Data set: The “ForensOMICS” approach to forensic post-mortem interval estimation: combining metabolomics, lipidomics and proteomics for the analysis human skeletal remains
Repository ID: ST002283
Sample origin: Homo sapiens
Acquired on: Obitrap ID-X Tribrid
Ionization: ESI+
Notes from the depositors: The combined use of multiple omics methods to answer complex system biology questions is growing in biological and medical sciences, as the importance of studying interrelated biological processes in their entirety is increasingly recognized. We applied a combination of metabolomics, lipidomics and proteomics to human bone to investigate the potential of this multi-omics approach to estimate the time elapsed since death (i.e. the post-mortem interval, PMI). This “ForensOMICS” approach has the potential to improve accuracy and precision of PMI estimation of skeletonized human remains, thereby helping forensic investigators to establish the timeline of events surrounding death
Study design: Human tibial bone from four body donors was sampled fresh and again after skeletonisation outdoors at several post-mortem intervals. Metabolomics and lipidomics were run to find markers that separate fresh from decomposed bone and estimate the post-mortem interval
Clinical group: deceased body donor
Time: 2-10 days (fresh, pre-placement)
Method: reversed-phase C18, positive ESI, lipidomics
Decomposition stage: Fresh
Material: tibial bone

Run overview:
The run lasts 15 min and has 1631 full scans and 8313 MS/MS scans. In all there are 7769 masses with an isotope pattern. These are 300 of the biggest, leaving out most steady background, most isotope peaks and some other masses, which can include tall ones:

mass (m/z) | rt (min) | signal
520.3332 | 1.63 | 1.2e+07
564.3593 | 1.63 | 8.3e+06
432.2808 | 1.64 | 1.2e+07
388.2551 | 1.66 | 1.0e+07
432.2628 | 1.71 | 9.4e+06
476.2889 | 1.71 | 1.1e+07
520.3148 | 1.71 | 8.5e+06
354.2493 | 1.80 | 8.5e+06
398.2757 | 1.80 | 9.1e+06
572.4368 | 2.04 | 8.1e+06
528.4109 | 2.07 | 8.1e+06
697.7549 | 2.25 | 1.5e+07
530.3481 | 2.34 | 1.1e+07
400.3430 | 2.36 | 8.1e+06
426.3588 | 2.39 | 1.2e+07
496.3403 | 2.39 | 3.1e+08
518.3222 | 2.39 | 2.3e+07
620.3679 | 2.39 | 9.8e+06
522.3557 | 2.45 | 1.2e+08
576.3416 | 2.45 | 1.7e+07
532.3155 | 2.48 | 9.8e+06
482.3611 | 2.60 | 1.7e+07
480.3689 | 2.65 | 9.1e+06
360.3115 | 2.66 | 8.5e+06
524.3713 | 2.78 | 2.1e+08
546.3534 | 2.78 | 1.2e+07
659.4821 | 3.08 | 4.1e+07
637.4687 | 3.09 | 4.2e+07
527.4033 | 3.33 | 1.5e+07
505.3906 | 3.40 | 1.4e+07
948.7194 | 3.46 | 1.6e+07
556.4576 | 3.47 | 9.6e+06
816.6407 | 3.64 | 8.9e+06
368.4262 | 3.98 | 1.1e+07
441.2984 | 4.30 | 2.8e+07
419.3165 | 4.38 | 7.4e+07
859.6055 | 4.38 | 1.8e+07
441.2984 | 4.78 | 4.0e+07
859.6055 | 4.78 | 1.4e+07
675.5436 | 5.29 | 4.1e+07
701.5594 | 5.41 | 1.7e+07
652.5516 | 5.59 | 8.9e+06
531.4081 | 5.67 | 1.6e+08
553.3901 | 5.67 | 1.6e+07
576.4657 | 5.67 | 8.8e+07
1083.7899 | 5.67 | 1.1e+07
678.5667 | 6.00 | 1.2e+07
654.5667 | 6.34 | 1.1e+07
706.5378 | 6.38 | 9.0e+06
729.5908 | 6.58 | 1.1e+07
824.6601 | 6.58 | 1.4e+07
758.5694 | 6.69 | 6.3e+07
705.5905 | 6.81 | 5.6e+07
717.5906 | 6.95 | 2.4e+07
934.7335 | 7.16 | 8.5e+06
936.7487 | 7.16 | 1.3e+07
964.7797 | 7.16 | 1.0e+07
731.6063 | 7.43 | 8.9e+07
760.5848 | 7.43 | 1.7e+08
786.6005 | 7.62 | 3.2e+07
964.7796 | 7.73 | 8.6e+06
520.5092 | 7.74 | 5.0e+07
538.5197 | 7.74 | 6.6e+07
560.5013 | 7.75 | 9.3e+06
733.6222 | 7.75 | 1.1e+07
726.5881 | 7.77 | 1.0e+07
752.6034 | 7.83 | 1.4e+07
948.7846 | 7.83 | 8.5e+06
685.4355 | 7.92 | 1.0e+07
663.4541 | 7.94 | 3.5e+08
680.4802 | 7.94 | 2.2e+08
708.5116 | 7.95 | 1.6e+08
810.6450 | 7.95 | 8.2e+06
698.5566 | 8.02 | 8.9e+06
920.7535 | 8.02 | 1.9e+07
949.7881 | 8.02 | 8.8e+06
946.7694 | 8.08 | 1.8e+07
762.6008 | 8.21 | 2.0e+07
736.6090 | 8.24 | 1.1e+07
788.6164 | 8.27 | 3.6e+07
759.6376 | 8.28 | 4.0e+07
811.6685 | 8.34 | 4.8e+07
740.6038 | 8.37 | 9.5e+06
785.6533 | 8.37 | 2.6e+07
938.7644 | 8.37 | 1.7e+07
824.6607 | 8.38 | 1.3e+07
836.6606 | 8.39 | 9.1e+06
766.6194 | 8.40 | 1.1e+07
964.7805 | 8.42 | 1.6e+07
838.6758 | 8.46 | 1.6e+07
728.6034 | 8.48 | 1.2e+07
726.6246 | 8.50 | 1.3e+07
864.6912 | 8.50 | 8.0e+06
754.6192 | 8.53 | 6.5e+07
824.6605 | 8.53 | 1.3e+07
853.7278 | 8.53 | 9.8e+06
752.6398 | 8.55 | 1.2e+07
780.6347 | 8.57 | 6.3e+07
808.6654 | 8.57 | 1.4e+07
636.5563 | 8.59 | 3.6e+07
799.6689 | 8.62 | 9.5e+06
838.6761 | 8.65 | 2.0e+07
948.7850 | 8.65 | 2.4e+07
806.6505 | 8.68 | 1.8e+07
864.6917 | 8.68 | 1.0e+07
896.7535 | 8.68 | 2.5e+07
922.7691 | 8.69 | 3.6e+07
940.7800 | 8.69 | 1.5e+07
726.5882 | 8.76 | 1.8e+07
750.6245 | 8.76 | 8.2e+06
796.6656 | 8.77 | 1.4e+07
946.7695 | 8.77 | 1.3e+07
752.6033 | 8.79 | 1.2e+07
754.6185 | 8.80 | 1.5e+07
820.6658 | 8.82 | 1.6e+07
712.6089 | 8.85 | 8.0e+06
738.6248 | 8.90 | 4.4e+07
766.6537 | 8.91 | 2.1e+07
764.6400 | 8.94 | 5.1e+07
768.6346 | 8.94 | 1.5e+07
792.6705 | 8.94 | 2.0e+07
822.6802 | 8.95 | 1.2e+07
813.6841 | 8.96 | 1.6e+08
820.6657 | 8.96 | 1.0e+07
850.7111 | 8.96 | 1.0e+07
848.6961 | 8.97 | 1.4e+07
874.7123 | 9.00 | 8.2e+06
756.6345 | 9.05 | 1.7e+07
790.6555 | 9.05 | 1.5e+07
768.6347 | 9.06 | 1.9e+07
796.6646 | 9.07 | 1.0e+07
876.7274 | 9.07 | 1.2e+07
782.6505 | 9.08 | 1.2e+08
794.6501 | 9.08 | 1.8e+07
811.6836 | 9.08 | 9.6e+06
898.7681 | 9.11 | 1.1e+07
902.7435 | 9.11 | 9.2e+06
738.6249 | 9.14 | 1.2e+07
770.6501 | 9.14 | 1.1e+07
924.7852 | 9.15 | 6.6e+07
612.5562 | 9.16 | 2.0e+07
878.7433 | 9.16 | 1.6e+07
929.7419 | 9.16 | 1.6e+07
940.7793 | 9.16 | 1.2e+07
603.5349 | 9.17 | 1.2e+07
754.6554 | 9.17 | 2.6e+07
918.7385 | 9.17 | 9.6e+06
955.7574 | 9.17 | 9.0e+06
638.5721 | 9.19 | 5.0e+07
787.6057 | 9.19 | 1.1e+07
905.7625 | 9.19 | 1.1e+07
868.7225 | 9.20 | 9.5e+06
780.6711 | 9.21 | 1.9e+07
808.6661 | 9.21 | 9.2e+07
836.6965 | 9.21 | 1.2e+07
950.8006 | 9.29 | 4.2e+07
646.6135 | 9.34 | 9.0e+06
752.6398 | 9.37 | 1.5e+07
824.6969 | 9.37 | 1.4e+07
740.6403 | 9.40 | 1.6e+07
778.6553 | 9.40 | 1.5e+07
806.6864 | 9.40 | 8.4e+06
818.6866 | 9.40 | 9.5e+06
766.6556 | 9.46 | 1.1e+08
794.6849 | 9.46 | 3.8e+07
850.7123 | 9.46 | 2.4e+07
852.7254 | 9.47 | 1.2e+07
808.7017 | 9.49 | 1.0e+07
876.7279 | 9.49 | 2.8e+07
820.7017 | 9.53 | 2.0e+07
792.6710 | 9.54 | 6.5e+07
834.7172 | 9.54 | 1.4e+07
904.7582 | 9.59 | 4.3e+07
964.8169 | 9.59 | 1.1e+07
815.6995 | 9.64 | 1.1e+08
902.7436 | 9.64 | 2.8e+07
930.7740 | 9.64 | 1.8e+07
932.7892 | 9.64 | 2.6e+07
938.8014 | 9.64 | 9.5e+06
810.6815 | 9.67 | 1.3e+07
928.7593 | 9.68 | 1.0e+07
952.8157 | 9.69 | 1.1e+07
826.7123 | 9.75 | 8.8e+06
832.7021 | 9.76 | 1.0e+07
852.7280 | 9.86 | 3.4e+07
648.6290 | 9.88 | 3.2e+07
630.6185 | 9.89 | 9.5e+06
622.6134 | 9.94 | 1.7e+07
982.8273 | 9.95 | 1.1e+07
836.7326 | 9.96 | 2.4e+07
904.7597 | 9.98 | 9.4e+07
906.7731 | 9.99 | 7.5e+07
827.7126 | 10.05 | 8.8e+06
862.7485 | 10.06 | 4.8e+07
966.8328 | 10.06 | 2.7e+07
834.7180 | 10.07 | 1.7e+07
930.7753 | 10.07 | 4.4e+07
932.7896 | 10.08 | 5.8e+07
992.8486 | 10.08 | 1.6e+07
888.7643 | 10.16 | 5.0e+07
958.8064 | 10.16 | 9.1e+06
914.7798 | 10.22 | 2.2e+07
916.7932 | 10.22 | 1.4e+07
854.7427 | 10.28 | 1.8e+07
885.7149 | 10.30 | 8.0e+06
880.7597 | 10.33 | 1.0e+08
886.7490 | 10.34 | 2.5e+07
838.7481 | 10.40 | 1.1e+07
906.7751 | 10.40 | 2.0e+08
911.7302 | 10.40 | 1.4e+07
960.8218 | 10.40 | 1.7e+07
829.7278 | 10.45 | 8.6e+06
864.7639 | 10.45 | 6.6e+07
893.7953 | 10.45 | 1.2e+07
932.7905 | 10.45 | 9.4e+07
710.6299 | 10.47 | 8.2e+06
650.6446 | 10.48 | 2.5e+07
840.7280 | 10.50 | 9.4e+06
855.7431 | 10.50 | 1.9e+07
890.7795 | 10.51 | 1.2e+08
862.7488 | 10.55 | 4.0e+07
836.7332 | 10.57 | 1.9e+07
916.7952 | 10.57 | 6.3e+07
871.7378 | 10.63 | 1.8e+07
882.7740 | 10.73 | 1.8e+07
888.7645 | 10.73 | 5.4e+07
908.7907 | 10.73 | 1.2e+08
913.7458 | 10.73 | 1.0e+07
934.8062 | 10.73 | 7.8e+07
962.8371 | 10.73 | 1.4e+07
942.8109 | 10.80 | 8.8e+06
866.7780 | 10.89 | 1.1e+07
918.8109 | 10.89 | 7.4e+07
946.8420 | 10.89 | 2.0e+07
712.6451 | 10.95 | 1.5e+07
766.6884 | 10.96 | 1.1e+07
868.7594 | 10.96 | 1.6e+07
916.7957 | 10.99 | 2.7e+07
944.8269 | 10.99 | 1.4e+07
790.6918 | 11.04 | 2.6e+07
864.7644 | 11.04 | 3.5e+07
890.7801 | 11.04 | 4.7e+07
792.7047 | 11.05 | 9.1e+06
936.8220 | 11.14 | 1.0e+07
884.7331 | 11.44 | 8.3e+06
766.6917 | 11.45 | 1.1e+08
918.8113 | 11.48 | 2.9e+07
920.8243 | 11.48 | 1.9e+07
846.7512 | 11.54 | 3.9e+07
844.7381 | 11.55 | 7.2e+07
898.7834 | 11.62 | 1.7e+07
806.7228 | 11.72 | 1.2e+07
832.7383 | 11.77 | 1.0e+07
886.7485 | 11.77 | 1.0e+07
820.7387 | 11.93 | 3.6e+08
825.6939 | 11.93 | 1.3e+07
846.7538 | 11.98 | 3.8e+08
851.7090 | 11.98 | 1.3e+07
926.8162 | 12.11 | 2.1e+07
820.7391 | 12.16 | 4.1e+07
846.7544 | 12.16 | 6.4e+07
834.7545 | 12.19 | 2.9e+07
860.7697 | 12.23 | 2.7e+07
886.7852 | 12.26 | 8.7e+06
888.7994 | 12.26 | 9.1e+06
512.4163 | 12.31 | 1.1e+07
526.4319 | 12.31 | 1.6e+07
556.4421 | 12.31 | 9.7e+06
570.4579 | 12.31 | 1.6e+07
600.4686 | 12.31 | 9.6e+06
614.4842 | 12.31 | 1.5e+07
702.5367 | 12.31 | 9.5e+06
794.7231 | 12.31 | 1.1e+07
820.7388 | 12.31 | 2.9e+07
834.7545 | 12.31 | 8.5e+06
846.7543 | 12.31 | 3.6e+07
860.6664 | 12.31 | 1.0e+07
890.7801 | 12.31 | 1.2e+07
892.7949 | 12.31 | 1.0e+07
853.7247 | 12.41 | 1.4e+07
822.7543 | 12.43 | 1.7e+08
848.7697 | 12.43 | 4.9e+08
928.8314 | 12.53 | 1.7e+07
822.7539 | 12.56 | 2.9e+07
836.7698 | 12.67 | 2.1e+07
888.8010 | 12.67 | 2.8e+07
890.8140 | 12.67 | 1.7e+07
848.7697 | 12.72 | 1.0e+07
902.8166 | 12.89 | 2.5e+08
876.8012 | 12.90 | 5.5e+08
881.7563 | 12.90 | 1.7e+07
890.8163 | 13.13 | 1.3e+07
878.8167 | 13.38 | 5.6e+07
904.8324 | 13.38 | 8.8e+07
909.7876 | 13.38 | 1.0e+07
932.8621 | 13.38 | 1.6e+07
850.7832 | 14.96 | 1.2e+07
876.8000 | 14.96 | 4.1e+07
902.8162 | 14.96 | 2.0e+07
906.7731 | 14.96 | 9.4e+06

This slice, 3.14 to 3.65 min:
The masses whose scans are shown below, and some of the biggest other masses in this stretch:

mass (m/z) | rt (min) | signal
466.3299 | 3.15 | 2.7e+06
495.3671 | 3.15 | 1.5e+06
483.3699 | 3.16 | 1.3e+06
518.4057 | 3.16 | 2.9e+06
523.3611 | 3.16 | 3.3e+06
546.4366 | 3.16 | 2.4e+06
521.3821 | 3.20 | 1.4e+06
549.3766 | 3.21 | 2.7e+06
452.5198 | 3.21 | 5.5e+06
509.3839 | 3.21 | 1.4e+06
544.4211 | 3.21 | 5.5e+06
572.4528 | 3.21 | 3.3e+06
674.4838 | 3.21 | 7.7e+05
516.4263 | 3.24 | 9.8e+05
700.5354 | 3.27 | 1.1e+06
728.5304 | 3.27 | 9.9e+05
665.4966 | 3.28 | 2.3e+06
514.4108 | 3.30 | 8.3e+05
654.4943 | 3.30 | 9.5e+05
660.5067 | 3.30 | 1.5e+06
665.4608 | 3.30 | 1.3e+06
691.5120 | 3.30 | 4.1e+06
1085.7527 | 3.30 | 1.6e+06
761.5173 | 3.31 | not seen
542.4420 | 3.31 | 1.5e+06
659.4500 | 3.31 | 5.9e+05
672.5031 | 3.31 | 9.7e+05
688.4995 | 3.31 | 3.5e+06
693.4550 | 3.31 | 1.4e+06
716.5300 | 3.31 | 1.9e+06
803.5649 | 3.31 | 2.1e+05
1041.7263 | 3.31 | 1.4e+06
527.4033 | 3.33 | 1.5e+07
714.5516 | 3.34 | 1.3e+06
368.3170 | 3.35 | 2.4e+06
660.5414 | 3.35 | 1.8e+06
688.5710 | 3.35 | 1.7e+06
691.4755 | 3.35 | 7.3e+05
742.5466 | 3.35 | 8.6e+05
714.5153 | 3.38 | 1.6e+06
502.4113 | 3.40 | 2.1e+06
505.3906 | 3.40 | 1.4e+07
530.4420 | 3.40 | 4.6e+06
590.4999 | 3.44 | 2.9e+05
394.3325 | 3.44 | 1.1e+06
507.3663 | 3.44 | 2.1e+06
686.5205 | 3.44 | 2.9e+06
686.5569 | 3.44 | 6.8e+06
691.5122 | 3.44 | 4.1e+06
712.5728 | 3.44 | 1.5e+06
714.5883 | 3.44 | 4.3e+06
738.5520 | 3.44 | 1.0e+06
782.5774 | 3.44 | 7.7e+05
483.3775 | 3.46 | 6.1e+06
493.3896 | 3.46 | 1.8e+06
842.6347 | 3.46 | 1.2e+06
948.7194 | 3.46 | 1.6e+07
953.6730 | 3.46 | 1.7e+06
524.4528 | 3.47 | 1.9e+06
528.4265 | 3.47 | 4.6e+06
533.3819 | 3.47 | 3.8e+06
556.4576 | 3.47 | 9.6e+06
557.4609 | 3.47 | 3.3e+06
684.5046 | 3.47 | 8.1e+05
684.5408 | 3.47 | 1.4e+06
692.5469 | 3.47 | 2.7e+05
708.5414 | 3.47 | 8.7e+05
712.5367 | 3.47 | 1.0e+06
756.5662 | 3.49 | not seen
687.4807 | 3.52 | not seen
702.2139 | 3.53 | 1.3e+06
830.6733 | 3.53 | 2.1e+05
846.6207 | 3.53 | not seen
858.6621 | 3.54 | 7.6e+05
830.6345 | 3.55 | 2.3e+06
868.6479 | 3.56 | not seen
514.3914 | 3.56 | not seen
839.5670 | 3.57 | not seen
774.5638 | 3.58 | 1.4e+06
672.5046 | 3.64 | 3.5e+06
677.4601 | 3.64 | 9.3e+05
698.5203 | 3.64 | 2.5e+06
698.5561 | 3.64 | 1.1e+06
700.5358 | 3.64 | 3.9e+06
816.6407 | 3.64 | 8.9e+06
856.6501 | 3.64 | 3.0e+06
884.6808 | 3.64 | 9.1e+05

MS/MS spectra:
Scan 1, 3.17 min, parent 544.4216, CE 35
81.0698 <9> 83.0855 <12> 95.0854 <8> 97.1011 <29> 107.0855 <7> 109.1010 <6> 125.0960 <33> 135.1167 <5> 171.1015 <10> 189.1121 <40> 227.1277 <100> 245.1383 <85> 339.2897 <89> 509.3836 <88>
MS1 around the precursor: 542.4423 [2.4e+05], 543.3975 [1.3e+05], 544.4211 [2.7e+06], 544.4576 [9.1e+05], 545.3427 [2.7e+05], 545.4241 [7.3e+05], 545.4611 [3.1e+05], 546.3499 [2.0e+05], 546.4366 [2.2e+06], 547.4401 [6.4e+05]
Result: Mass differences fit H2O + NH3 to 509.3836. Best ion formula, uncertain: C30H58NO7+.

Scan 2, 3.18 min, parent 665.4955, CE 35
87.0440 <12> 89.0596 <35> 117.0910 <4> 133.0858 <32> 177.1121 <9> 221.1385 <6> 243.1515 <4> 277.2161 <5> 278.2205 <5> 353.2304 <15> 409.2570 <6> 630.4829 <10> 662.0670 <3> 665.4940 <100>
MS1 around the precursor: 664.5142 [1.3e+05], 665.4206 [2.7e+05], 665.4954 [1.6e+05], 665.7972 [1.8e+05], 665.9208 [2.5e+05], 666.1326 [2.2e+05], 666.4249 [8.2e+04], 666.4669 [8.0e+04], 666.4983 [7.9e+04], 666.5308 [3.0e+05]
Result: Best ion formula, uncertain: C37H70NaO8+. The spectrum may be mixed.

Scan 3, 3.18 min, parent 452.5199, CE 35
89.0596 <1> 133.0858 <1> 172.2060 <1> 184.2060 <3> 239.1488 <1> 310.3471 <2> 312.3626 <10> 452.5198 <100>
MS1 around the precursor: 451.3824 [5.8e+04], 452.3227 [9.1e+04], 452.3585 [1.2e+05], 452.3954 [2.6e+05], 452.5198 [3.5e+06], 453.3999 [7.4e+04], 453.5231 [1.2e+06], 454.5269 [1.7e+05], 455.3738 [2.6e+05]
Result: Tentatively tris-decyl(methyl)azanium, CCCCCCCCCC[N+](C)(CCCCCCCCCC)CCCCCCCCCC or a related isomer (C31H66N, [M]+).

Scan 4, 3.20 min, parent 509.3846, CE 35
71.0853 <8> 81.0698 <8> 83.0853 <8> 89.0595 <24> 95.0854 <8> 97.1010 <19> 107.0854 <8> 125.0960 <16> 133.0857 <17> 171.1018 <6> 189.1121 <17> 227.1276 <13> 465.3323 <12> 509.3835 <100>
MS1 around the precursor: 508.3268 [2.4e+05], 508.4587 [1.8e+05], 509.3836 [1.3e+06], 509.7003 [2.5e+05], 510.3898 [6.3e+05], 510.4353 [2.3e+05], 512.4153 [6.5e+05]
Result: Elutes with scan 1, and the two masses fit one molecule, C30H54O7, as [M+NH4]+ there and [M+H-H2O]+ here. So this ion is probably C30H53O6+.

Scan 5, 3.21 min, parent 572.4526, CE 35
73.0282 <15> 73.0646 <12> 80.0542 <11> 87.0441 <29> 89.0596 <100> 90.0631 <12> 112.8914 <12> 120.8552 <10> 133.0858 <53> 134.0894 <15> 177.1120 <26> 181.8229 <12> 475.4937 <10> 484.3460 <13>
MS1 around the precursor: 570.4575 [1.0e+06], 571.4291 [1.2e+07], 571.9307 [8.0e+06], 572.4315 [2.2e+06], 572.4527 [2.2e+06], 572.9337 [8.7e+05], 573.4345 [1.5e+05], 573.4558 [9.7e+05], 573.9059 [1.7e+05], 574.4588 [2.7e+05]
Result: Low-mass fragments fit 89.0596 C4H9O2+, 87.0441 C4H7O2+, 73.0646 C4H9O+, 73.0282 C3H5O2+. Possible markers: 89.0596 (polyethylene glycol unit). Candidate ion formulas, none certain: C32H62NO7+, score 0.66. The spectrum may be mixed.

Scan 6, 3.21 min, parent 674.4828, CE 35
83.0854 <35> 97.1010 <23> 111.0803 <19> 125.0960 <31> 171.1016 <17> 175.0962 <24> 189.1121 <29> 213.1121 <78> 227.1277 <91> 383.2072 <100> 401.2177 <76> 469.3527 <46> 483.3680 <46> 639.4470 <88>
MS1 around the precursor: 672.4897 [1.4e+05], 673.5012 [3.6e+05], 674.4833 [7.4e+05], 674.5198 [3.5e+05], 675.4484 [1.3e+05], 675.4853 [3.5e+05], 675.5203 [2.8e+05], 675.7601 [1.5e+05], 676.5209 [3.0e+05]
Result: Mass differences fit H2O + NH3 to 639.4470. Composition C36H68NO10+; not identified further. Class: Glycerolipids.

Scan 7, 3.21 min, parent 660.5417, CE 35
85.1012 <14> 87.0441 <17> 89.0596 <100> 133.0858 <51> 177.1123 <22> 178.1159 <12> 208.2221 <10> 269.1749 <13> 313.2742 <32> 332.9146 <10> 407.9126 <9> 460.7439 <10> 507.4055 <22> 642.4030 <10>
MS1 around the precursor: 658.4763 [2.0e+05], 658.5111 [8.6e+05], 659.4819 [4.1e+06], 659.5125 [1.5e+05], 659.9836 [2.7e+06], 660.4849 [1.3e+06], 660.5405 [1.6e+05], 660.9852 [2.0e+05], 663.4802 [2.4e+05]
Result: Likely formula C37H70O8 ([M+NH4]+, ion C37H74NO8+). Another ion of the same compound would help confirm this. The spectrum may be mixed.

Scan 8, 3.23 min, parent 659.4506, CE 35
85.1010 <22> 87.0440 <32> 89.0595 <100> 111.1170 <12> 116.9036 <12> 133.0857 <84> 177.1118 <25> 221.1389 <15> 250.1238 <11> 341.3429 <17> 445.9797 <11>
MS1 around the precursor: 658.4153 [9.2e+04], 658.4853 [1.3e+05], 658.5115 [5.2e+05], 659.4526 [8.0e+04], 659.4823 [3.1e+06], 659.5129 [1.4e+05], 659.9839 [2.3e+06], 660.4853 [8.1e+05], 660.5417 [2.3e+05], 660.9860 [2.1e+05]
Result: Low-mass fragments fit 111.1170 C8H15+, 89.0595 C4H9O2+, 87.0440 C4H7O2+, 85.1010 C6H13+. Possible markers: 89.0595 (polyethylene glycol unit). Candidate ion formulas, none certain: C37H64NaO8+, score 0.13. The spectrum may be mixed.

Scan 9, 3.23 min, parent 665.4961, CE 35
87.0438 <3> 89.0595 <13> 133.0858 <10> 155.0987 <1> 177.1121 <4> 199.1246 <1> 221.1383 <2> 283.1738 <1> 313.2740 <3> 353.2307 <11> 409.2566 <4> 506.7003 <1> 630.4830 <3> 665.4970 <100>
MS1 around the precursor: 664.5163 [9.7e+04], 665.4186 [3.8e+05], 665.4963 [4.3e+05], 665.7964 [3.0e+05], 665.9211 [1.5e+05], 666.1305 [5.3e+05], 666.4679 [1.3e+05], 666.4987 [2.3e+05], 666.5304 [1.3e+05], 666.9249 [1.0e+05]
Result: Best ion formula, uncertain: C37H70NaO8+. The spectrum may be mixed.

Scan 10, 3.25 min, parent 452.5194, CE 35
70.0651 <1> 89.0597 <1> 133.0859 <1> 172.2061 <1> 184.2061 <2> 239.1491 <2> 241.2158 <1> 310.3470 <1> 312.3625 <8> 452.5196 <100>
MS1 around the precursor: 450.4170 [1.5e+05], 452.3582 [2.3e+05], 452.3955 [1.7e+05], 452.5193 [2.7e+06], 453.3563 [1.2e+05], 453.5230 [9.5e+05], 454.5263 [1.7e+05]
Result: Tentatively tris-decyl(methyl)azanium, CCCCCCCCCC[N+](C)(CCCCCCCCCC)CCCCCCCCCC or a related isomer (C31H66N, [M]+). Class: Organonitrogen compounds.

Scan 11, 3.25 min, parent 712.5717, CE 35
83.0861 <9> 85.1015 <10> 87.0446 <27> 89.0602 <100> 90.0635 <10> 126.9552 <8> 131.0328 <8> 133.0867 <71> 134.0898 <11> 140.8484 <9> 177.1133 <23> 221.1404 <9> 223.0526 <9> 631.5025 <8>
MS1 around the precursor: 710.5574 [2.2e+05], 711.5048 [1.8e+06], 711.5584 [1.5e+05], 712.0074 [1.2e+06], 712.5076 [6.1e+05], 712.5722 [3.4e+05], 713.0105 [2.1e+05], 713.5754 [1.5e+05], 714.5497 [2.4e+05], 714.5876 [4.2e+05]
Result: Best ion formula, uncertain: C41H78NO8+. This scan alone may not settle the call. The spectrum may be mixed.

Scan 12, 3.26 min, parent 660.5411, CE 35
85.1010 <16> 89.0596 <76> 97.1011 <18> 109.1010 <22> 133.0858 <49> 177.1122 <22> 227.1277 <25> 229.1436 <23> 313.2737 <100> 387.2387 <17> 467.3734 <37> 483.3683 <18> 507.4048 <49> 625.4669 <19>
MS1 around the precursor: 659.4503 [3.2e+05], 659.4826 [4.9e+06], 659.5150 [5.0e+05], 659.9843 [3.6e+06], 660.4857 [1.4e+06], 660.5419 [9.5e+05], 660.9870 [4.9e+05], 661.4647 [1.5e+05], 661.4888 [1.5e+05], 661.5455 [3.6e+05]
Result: Best ion formula, uncertain: C37H74NO8+. The spectrum may be mixed.

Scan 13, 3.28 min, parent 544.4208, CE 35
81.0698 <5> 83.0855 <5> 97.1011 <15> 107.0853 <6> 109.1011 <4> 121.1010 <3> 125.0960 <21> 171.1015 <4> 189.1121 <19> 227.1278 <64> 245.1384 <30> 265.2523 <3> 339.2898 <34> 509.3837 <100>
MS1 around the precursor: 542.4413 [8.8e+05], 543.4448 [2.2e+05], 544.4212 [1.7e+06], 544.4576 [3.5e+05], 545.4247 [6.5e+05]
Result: Composition C30H58NO7+; not identified further. Class: Glycerolipids.

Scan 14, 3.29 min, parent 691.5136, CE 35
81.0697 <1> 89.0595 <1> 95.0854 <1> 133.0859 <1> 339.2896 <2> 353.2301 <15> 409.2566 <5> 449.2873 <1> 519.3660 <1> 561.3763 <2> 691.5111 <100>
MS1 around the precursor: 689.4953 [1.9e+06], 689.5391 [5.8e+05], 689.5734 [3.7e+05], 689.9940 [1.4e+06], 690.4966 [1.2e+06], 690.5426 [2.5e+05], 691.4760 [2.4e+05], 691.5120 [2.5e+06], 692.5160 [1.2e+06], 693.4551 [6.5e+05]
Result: Likely formula C39H72O8 ([M+Na]+, ion C39H72NaO8+).

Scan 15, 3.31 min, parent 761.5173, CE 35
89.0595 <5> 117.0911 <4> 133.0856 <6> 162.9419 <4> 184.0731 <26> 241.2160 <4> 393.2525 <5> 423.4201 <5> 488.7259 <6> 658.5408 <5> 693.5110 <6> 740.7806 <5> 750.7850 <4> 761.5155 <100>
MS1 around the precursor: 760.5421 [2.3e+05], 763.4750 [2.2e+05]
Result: Low-mass fragments fit 117.0911 C6H13O2+, 89.0595 C4H9O2+. Possible markers: 89.0595 (polyethylene glycol unit).

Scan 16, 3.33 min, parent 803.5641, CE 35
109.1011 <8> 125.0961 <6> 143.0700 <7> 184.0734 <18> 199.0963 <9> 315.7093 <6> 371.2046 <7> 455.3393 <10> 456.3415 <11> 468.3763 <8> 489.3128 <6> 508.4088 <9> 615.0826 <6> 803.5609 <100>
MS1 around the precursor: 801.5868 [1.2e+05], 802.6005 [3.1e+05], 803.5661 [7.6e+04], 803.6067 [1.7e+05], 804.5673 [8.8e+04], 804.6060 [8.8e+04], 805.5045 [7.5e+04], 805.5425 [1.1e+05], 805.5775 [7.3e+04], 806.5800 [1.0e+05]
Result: Low-mass fragments fit 143.0700 C7H11O3+, 125.0961 C8H13O+, 109.1011 C8H13+. The spectrum may be mixed.

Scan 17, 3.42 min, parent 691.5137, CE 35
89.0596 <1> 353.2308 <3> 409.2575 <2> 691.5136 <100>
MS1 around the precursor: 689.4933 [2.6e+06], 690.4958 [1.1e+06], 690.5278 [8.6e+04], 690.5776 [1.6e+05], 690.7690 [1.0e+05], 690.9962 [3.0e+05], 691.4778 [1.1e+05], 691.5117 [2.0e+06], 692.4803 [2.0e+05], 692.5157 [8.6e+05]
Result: Likely formula C39H72O8 ([M+Na]+, ion C39H72NaO8+).

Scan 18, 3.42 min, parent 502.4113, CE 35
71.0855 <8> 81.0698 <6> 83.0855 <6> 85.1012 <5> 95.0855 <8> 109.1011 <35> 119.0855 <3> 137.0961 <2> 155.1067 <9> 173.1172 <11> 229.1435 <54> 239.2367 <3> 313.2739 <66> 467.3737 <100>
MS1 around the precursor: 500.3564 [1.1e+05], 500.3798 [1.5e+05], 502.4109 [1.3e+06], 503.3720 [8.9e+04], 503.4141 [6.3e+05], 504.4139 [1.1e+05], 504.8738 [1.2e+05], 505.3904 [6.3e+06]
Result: Best ion formula, uncertain: C28H56NO6+.

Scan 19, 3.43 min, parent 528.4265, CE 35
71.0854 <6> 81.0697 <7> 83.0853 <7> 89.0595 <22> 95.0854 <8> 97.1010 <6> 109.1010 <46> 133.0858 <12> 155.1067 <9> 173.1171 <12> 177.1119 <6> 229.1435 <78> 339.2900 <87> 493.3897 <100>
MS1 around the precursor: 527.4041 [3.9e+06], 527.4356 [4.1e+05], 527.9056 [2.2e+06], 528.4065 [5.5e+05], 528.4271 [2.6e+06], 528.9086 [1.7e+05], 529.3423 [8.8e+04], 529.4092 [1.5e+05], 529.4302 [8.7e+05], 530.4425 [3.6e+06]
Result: Likely formula C30H54O6 ([M+NH4]+, ion C30H58NO6+).

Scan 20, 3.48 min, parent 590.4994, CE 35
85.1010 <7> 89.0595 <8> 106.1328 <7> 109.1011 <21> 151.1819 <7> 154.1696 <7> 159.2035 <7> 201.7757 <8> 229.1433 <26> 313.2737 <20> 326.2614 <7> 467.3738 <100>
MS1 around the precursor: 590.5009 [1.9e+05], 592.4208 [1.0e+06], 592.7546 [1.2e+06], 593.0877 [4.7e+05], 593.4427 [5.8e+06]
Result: Low-mass fragments fit 109.1011 C8H13+, 89.0595 C4H9O2+, 85.1010 C6H13+. Candidate ion formulas, none certain: C33H68NO7+, score 0.23.

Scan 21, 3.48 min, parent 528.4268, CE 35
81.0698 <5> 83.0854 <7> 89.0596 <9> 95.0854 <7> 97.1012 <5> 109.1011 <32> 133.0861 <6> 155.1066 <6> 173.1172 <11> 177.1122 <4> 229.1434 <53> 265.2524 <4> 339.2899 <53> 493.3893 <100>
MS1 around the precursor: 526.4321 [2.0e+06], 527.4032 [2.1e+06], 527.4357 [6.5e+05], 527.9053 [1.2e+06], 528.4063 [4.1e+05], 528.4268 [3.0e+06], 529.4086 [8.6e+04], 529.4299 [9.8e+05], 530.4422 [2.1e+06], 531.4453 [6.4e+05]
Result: Composition C30H58NO6+; not identified further. Class: Glycerolipids.

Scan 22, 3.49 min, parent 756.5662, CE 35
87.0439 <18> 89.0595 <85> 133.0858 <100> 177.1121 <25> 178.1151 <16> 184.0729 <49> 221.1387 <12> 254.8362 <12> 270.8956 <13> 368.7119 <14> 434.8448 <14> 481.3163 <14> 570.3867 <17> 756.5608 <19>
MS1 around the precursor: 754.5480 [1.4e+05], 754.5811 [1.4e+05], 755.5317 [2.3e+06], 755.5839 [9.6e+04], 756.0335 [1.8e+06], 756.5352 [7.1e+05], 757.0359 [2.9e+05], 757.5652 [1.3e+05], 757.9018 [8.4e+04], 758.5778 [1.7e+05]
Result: Low-mass fragments fit 89.0595 C4H9O2+, 87.0439 C4H7O2+. Possible markers: 89.0595 (polyethylene glycol unit).

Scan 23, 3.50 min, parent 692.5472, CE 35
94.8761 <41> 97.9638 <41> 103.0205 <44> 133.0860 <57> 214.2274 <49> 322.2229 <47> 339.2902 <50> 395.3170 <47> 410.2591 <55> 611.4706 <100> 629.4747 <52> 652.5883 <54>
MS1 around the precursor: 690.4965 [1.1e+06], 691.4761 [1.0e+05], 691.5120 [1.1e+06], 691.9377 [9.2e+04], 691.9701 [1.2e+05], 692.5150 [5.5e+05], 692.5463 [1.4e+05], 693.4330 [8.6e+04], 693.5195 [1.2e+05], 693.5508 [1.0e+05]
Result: Best ion formula, uncertain: C41H74NO7+. This scan alone may not settle the call. The spectrum may be mixed.

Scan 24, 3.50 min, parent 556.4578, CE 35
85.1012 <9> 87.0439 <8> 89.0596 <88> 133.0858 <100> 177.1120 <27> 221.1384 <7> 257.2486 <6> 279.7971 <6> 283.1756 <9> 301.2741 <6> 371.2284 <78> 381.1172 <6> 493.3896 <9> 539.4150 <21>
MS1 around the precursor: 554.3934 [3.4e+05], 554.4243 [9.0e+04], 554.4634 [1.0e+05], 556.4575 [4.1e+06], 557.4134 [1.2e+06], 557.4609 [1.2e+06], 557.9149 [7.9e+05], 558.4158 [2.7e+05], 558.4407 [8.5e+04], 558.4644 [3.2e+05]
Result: Low-mass fragments fit 89.0596 C4H9O2+, 87.0439 C4H7O2+, 85.1012 C6H13+. Possible markers: 89.0596 (polyethylene glycol unit).

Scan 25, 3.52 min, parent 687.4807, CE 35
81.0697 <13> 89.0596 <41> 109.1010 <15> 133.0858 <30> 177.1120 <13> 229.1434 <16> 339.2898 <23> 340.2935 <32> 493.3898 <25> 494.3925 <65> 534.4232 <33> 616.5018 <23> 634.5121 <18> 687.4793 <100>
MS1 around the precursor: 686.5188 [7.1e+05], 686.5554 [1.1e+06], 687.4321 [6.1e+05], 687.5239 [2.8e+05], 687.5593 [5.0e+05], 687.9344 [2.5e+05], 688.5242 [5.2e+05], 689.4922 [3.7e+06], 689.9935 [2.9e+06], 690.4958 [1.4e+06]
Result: Best ion formula, uncertain: C39H68NaO8+. The call may need more than this one scan.

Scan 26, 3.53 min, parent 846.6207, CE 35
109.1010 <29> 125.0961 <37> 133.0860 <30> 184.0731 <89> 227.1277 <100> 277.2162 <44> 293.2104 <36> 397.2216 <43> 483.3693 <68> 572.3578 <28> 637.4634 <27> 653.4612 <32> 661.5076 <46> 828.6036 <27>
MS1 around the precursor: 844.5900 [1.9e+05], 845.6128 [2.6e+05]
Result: Low-mass fragments fit 125.0961 C8H13O+, 109.1010 C8H13+.

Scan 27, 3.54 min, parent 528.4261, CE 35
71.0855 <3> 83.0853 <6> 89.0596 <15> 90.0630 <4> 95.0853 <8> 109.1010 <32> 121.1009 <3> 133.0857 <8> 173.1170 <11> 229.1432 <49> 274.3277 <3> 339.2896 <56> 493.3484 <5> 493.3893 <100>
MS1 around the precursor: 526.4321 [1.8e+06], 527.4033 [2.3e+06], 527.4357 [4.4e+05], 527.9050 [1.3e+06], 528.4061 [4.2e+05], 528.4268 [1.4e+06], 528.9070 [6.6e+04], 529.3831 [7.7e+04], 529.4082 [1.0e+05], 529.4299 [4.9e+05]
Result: Likely formula C30H54O6 ([M+NH4]+, ion C30H58NO6+). Class: Glycerolipids.

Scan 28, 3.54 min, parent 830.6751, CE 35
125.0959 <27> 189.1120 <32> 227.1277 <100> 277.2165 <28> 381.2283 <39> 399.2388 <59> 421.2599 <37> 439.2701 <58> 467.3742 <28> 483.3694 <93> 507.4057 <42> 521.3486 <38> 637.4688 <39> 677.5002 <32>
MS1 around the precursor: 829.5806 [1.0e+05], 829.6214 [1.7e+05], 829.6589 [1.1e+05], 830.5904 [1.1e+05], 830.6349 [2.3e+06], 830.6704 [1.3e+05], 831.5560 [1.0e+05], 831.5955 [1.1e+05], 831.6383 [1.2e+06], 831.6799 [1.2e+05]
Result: Low-mass fragments fit 125.0959 C8H13O+. The spectrum may be mixed.

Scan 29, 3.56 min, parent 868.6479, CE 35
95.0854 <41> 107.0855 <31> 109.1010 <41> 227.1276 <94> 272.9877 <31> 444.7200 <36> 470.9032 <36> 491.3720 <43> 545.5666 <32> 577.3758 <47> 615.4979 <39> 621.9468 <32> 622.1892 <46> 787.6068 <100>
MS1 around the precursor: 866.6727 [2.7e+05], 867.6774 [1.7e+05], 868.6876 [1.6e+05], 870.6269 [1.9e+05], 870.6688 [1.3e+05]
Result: Low-mass fragments fit 109.1010 C8H13+, 107.0855 C8H11+, 95.0854 C7H11+.

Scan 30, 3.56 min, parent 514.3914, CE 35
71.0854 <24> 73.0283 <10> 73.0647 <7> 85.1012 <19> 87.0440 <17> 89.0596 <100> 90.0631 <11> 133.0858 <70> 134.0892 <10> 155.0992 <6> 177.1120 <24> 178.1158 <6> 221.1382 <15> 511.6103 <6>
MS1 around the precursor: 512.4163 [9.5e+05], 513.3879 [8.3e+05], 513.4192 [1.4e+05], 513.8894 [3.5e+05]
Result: Low-mass fragments fit 89.0596 C4H9O2+, 87.0440 C4H7O2+, 85.1012 C6H13+, 73.0283 C3H5O2+, 71.0854 C5H11+. Possible markers: 89.0596 (polyethylene glycol unit).

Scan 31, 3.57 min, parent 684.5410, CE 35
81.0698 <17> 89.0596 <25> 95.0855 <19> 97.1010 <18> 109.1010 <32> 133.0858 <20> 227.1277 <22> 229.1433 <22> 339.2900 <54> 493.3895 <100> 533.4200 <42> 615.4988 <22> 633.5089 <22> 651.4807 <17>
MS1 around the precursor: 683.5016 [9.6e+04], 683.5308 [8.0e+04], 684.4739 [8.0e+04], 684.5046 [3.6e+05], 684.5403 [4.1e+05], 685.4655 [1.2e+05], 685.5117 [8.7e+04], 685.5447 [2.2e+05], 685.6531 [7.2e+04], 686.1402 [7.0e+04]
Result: Best ion formula, uncertain: C39H74NO8+. Another ion of the same compound would help confirm this. The spectrum may be mixed.

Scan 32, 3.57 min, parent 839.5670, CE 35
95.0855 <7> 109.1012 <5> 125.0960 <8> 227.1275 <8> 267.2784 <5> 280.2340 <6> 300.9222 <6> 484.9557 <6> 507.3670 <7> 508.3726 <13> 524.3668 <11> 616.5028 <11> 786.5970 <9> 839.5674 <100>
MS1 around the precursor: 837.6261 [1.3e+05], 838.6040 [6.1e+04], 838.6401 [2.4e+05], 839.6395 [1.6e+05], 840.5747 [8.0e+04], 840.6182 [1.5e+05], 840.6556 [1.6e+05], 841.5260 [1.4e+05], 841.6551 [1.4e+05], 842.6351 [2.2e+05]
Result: Low-mass fragments fit 125.0960 C8H13O+, 109.1012 C8H13+, 95.0855 C7H11+.

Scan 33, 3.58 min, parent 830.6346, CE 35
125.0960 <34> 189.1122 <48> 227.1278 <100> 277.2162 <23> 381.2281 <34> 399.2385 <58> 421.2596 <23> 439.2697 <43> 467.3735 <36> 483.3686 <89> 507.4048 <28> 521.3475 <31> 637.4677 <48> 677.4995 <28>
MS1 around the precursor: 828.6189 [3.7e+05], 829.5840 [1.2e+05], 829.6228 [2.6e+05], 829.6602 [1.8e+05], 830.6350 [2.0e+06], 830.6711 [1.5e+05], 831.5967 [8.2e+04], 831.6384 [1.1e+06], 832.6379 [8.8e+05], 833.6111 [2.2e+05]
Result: Best ion formula, uncertain: C46H88NO11+.

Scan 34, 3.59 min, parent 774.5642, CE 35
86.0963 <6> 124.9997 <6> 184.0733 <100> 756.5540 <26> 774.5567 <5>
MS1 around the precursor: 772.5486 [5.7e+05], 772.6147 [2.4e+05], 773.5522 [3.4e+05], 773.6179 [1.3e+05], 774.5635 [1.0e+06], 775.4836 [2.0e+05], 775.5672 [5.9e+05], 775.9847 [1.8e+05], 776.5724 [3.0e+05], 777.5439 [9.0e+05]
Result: Mass differences fit H2O to 756.5540. Likely the lipid PC 34:2;O (C42H80NO9P, [M+H]+).

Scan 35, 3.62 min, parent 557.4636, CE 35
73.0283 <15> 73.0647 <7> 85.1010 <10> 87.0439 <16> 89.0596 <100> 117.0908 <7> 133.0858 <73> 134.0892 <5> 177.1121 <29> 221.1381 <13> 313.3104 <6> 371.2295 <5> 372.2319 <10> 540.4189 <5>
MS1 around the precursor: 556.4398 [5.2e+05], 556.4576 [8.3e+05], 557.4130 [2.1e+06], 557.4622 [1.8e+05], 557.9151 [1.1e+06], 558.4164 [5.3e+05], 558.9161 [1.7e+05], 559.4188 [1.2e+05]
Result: Low-mass fragments fit 89.0596 C4H9O2+, 87.0439 C4H7O2+, 85.1010 C6H13+, 73.0647 C4H9O+, 73.0283 C3H5O2+. Possible markers: 89.0596 (polyethylene glycol unit). The spectrum may be mixed.

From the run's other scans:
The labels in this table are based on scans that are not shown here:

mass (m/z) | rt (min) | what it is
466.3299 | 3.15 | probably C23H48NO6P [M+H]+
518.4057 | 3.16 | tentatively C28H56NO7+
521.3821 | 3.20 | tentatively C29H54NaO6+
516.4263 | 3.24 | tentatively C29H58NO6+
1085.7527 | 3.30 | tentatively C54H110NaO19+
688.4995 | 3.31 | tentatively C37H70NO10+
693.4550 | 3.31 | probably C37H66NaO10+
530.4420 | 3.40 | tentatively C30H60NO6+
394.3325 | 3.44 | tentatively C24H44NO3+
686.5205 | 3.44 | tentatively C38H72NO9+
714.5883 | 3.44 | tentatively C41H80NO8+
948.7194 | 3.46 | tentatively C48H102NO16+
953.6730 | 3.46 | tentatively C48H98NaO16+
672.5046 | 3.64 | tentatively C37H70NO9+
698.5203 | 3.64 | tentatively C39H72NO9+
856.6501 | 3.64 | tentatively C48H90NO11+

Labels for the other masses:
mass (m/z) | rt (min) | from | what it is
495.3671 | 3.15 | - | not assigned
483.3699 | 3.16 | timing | probably [M+H-H2O]+ of the molecule that gives 518.4057 (tentatively C28H52O7)
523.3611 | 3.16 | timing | probably [M+Na]+ of the molecule that gives 518.4057 (tentatively C28H52O7)
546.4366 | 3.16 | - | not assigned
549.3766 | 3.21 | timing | probably [M+Na]+ of the molecule that gives 544.4211 (tentatively C30H54O7)
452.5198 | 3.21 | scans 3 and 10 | tentatively tris-decyl(methyl)azanium or an isomer, C31H66N [M]+, usually a lab contaminant
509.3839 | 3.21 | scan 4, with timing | probably [M+H-H2O]+ of the molecule that gives 544.4211 (tentatively C30H54O7)
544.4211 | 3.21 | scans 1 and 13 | tentatively C30H58NO7+, which with 549.3766 and 509.3839 fits [M+NH4]+ of C30H54O7
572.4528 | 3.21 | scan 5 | not assigned
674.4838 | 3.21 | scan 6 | C36H68NO10+
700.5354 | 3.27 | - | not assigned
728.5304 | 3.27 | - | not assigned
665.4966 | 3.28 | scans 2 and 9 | tentatively C37H70NaO8+ (the spectrum may be mixed)
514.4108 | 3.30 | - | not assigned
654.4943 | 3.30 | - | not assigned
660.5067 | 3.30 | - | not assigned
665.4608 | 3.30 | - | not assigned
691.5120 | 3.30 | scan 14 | probably C39H72O8 [M+Na]+
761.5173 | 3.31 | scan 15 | not assigned
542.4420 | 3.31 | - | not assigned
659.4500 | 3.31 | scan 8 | not assigned
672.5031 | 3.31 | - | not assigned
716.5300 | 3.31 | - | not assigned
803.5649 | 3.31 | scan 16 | not assigned
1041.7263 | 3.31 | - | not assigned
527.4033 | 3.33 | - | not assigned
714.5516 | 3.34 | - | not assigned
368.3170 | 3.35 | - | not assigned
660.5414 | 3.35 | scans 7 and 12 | probably C37H70O8 [M+NH4]+ (the spectrum may be mixed)
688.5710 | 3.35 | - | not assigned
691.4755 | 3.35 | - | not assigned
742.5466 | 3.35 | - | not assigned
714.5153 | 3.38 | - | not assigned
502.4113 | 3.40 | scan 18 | tentatively C28H56NO6+
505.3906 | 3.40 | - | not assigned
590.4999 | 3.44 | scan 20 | not assigned
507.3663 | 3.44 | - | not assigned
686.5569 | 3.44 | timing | probably [M+NH4]+ of the molecule that gives 691.5122 (C39H72O8)
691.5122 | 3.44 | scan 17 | probably C39H72O8 [M+Na]+
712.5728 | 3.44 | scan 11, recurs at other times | tentatively C41H78NO8+ (the spectrum may be mixed) (perhaps background, or a peak's tail)
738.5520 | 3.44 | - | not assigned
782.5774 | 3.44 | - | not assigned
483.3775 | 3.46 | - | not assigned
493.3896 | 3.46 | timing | probably [M+H-H2O]+ of the molecule that gives 528.4265 (C30H54O6)
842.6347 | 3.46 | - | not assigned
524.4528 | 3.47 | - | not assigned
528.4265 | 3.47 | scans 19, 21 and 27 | probably C30H54O6 [M+NH4]+
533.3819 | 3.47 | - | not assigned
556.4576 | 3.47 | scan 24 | not assigned
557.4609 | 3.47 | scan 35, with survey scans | probably an isotope peak of 556.4576
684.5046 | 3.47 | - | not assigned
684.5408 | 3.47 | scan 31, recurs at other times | tentatively C39H74NO8+ (the spectrum may be mixed) (perhaps background, or a peak's tail)
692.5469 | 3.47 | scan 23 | tentatively C41H74NO7+ (the spectrum may be mixed)
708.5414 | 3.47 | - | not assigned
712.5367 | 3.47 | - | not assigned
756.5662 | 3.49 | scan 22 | not assigned
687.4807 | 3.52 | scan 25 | tentatively C39H68NaO8+ (not in the survey scan, so doubtful)
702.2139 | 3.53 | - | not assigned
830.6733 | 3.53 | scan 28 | not assigned
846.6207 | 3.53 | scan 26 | not assigned
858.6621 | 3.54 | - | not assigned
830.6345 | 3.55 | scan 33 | tentatively C46H88NO11+
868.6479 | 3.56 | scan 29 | not assigned
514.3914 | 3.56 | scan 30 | not assigned
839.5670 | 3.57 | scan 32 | not assigned
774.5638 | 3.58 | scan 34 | likely PC 34:2;O, C42H80NO9P [M+H]+
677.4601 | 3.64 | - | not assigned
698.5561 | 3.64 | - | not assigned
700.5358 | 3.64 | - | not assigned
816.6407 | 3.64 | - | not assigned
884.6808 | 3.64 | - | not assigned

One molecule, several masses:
- At 3.16 min, 3 masses probably come from one molecule, C28H52O7: 518.4057 [M+NH4]+, 523.3611 [M+Na]+ and 483.3699 [M+H-H2O]+.
- At 3.21 min, 3 masses probably come from one molecule, C30H54O7: 544.4211 [M+NH4]+, 549.3766 [M+Na]+ and 509.3839 [M+H-H2O]+.
- At 3.44 min, 2 masses probably come from one molecule, C39H72O8: 691.5122 [M+Na]+ and 686.5569 [M+NH4]+.
- At 3.47 min, 2 masses probably come from one molecule, C30H54O6: 528.4265 [M+NH4]+ and 493.3896 [M+H-H2O]+.